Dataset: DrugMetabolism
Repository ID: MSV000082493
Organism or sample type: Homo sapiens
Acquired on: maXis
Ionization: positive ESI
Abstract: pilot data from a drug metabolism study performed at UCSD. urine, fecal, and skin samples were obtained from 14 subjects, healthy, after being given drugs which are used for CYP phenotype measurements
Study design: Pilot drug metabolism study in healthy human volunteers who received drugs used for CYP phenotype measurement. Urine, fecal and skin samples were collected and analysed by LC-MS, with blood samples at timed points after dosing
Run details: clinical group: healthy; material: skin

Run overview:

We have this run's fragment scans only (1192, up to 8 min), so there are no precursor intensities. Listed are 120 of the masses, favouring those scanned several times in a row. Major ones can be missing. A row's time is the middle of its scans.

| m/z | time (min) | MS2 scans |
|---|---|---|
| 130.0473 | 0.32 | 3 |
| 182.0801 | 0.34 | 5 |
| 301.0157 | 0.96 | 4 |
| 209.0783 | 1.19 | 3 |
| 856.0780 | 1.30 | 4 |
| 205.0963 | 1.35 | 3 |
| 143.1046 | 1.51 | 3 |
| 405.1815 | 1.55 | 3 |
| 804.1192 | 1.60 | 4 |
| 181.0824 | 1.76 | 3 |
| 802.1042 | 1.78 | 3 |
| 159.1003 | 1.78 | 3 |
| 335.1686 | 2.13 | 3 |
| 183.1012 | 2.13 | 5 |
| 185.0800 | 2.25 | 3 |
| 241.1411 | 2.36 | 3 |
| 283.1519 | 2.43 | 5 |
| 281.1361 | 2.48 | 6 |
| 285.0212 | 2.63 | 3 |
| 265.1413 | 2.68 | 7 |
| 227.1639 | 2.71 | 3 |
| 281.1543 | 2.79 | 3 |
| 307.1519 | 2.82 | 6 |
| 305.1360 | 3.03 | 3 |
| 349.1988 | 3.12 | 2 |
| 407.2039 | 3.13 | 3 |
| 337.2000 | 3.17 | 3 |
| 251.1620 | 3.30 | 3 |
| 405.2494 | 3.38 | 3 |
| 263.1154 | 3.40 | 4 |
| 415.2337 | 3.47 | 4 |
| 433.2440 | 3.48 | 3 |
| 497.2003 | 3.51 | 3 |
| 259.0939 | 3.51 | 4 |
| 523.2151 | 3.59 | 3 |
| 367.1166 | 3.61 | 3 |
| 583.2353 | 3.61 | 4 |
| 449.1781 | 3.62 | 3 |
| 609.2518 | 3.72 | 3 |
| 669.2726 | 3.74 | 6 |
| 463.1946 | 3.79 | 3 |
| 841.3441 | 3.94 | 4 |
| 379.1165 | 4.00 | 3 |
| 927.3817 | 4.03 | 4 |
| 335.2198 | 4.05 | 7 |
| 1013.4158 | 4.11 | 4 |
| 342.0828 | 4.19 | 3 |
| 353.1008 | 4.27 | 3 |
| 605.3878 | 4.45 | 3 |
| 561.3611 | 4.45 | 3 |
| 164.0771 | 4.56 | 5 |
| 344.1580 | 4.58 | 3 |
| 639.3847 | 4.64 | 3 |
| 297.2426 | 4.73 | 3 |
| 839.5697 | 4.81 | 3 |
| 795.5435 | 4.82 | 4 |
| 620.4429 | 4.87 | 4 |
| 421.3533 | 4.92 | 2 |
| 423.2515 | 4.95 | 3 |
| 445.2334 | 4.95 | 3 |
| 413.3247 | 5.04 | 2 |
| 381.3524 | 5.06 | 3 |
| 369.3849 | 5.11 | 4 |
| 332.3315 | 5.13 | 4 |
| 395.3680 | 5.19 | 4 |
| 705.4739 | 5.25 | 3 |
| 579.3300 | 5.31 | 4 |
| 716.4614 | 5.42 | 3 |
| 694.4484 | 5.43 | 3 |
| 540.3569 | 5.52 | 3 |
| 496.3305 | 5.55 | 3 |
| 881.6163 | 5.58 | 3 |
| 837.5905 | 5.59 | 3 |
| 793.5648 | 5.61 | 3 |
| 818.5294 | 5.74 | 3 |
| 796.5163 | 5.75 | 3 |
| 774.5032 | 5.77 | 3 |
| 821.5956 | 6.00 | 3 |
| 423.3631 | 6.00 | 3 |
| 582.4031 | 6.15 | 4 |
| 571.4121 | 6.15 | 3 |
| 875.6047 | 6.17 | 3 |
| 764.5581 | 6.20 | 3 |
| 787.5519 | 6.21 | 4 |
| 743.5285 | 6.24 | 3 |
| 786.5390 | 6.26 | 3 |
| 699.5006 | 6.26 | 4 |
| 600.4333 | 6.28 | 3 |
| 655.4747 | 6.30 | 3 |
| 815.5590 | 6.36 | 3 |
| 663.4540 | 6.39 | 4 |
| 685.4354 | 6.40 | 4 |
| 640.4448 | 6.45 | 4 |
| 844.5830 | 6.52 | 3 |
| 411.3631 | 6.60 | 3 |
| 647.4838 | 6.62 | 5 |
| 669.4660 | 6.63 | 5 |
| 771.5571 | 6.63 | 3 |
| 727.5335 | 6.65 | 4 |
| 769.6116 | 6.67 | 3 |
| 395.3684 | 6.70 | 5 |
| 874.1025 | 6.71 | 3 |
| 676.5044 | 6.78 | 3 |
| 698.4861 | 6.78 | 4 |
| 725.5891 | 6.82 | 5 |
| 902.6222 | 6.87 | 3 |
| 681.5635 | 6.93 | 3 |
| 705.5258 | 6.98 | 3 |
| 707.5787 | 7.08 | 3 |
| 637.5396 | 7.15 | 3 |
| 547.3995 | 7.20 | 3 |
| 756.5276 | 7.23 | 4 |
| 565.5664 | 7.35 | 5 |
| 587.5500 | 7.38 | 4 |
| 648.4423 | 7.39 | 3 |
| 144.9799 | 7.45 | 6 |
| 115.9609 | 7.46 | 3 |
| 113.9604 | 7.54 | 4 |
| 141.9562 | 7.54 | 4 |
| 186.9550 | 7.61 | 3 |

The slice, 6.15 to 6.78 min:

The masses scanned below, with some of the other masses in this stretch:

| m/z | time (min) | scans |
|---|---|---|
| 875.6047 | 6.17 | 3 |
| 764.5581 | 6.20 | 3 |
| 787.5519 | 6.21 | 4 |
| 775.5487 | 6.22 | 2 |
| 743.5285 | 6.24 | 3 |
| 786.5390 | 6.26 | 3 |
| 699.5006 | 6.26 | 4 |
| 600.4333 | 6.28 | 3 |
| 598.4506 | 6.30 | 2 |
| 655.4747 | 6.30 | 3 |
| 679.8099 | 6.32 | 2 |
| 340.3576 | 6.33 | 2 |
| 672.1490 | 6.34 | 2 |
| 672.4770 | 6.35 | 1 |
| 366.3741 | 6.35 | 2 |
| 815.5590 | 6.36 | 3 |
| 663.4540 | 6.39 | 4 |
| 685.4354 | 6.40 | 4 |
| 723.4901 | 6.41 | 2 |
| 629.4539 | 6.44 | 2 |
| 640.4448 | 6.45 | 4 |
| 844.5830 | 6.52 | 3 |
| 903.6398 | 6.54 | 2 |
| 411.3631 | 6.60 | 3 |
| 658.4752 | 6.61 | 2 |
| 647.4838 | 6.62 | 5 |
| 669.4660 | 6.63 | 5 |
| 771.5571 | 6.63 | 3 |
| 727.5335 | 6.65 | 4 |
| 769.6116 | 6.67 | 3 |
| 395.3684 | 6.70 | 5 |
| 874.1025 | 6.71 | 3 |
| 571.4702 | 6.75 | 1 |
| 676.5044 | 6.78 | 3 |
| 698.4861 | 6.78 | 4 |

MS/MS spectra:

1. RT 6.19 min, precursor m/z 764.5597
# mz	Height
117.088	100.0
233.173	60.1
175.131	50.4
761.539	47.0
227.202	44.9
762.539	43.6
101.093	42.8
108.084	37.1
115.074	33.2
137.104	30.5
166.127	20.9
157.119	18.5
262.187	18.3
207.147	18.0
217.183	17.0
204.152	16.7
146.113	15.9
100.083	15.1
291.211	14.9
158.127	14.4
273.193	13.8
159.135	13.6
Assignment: Best ion formula, uncertain: C42H79NNaO9+. Another ion of the same compound would help confirm this.

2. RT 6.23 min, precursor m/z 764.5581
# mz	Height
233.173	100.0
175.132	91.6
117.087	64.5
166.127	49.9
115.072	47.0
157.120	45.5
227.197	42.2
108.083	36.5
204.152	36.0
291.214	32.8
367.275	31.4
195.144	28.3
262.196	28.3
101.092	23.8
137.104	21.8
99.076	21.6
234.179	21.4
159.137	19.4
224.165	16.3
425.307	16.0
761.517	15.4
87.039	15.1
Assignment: Best ion formula, uncertain: C42H79NNaO9+. Another ion of the same compound would help confirm this.

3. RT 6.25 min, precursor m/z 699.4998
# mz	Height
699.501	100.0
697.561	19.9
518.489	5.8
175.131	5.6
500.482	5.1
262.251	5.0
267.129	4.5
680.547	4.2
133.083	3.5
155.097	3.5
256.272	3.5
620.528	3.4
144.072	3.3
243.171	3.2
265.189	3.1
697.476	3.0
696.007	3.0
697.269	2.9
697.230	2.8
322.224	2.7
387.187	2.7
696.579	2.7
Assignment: Likely inorganic or metal-containing ion. A better scan would help confirm this.

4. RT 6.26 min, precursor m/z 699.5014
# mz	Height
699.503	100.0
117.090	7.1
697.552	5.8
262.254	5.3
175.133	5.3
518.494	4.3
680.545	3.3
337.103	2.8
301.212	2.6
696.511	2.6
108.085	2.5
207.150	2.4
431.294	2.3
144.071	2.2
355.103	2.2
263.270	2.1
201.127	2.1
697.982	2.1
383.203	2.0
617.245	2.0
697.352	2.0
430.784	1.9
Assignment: Likely inorganic or metal-containing ion. A better scan would help confirm this.

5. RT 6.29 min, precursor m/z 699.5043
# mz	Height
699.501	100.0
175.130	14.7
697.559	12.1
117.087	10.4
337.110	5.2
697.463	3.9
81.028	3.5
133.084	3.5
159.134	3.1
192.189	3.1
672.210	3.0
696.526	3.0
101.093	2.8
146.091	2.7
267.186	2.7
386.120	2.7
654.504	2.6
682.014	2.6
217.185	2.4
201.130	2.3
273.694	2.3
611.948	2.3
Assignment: Likely inorganic or metal-containing ion. A better scan would help confirm this.

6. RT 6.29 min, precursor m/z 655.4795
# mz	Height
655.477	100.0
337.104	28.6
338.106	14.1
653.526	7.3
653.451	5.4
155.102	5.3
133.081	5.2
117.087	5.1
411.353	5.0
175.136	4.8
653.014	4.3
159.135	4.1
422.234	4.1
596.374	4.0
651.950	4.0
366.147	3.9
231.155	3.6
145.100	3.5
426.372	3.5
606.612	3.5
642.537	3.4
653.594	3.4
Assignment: No annotation.

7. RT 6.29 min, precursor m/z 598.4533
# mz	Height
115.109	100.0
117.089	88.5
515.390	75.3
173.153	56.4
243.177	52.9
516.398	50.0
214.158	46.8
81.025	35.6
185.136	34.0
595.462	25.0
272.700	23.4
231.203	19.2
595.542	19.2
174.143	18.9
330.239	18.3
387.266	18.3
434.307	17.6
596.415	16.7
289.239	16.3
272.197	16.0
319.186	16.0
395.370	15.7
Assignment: Best ion formula, uncertain: C30H64NO10+. A better scan would help confirm this. Much of the strong signal is not assigned to this ion.

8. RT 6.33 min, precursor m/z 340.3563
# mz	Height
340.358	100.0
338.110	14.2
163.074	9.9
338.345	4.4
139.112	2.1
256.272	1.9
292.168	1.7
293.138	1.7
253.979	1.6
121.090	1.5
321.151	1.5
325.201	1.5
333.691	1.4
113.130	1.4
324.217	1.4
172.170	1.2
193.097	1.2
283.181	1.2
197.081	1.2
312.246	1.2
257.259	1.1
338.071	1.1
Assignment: Best ion formula, uncertain: C22H46NO+. A better scan would help confirm this.

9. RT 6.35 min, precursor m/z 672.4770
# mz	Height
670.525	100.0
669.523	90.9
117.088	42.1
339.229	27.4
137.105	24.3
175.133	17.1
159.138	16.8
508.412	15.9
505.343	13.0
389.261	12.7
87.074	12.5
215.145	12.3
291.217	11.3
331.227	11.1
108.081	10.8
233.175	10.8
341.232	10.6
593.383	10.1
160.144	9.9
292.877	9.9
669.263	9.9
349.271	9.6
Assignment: Low-mass fragments fit 160.144 C7H18N3O+, 108.081 C7H10N+.

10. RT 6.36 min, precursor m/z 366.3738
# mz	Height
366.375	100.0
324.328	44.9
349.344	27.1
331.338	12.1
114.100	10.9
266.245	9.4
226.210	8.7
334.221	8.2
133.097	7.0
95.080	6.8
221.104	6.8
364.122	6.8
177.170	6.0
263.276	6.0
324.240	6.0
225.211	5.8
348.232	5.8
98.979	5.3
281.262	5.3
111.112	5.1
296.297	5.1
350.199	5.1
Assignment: Best ion formula, uncertain: C24H48NO+.

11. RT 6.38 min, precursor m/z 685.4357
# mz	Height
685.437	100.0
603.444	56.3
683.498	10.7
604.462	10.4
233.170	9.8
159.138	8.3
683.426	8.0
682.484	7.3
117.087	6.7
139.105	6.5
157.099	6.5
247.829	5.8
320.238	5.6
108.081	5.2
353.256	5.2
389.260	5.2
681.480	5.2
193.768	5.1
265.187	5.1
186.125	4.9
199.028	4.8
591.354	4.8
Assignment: The ion is C42H63NaO4P+. Another ion of the same compound would help confirm this.

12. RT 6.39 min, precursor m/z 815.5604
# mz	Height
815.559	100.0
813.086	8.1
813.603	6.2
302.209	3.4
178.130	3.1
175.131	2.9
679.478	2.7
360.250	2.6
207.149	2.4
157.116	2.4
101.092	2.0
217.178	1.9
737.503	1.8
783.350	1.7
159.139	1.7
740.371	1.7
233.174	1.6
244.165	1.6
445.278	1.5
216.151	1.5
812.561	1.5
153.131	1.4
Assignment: Best ion formula, uncertain: C46H81NaO8P+. Another ion of the same compound would help confirm this.

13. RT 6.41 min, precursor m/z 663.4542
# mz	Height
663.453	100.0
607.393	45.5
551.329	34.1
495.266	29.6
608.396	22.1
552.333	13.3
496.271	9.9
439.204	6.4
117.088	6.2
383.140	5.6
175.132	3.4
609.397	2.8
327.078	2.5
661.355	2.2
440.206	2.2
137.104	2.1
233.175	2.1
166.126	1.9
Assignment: Level 2: Tris(2,4-di-tert-butylphenyl)phosphate | C42H63O4P | [M+H]+ | CC(C)(C)c1cc(C(C)(C)C)ccc1OP(=O)(Oc1ccc(C(C)(C)C)cc1C(C)(C)C)Oc1ccc(C(C)(C)C)cc1C(C)(C)C. Belongs to Organic acids and derivatives / Organic phosphoric acids and derivatives.
Peak formulas, by exact mass:
  m/z 383.140 C22H24O4P+
  m/z 439.204 C26H32O4P+
  m/z 495.266 C30H40O4P+
  m/z 551.329 C34H48O4P+
  m/z 607.393 C38H56O4P+
  m/z 663.453 C42H64O4P+ precursor

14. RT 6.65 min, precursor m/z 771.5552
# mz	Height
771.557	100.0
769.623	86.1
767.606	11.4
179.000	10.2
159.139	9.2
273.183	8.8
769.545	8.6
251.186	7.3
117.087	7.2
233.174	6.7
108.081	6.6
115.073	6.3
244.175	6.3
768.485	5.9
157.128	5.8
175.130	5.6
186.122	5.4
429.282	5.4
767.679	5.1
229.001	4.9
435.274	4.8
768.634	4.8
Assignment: Low-mass fragments fit 159.139 C9H19O2+, 108.081 C7H10N+.

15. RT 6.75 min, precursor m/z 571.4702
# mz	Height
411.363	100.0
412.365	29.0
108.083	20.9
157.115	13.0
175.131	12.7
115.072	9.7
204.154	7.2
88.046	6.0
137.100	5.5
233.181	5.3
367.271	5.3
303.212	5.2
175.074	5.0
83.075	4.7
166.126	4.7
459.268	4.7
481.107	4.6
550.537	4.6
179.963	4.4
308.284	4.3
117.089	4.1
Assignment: Best ion formula, uncertain: C37H63O4+.
Peak formulas, by exact mass:
  m/z 117.089 C6H13O2+
  m/z 175.074 C11H11O2+
  m/z 175.131 C9H19O3+
  m/z 303.212 C23H27+
  m/z 411.363 C29H47O+

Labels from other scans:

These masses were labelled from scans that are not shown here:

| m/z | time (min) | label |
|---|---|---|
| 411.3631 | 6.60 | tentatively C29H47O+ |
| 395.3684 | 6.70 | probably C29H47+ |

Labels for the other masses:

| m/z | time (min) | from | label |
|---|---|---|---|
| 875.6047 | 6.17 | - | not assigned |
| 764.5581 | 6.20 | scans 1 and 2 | tentatively C42H79NNaO9+ |
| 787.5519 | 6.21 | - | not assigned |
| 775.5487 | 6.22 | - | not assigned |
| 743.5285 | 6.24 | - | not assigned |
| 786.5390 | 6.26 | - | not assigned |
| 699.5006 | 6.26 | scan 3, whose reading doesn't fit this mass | not assigned |
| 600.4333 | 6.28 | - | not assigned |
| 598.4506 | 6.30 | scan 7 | tentatively C30H64NO10+ (the spectrum may be mixed) |
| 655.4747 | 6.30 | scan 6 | not assigned |
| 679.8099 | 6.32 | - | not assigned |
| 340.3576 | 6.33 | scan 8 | tentatively C22H46NO+ |
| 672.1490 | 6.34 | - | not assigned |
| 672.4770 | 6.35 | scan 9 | not assigned |
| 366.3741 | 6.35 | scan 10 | tentatively C24H48NO+ |
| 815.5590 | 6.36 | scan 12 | tentatively C46H81NaO8P+ |
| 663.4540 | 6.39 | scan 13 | putatively Tris(2,4-di-tert-butylphenyl)phosphate, C42H63O4P [M+H]+, usually a lab contaminant |
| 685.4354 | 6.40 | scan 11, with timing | probably [M+Na]+ of the molecule that gives 663.4540 (putatively Tris(2,4-di-tert-butylphenyl)phosphate), usually a lab contaminant |
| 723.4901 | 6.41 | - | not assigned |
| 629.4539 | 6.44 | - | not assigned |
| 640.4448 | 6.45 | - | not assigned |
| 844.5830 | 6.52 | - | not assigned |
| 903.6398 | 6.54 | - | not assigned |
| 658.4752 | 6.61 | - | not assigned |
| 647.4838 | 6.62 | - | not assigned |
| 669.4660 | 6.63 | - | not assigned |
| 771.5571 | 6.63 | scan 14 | not assigned |
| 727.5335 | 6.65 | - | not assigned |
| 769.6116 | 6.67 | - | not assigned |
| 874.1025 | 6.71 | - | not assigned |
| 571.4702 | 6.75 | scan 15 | tentatively C37H63O4+ |
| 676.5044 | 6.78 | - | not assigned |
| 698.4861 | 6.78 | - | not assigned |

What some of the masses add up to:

- At 6.39 min, 2 masses probably come from one molecule, putatively Tris(2,4-di-tert-butylphenyl)phosphate (C42H63O4P), usually a lab contaminant: 663.4540 [M+H]+ and 685.4354 [M+Na]+.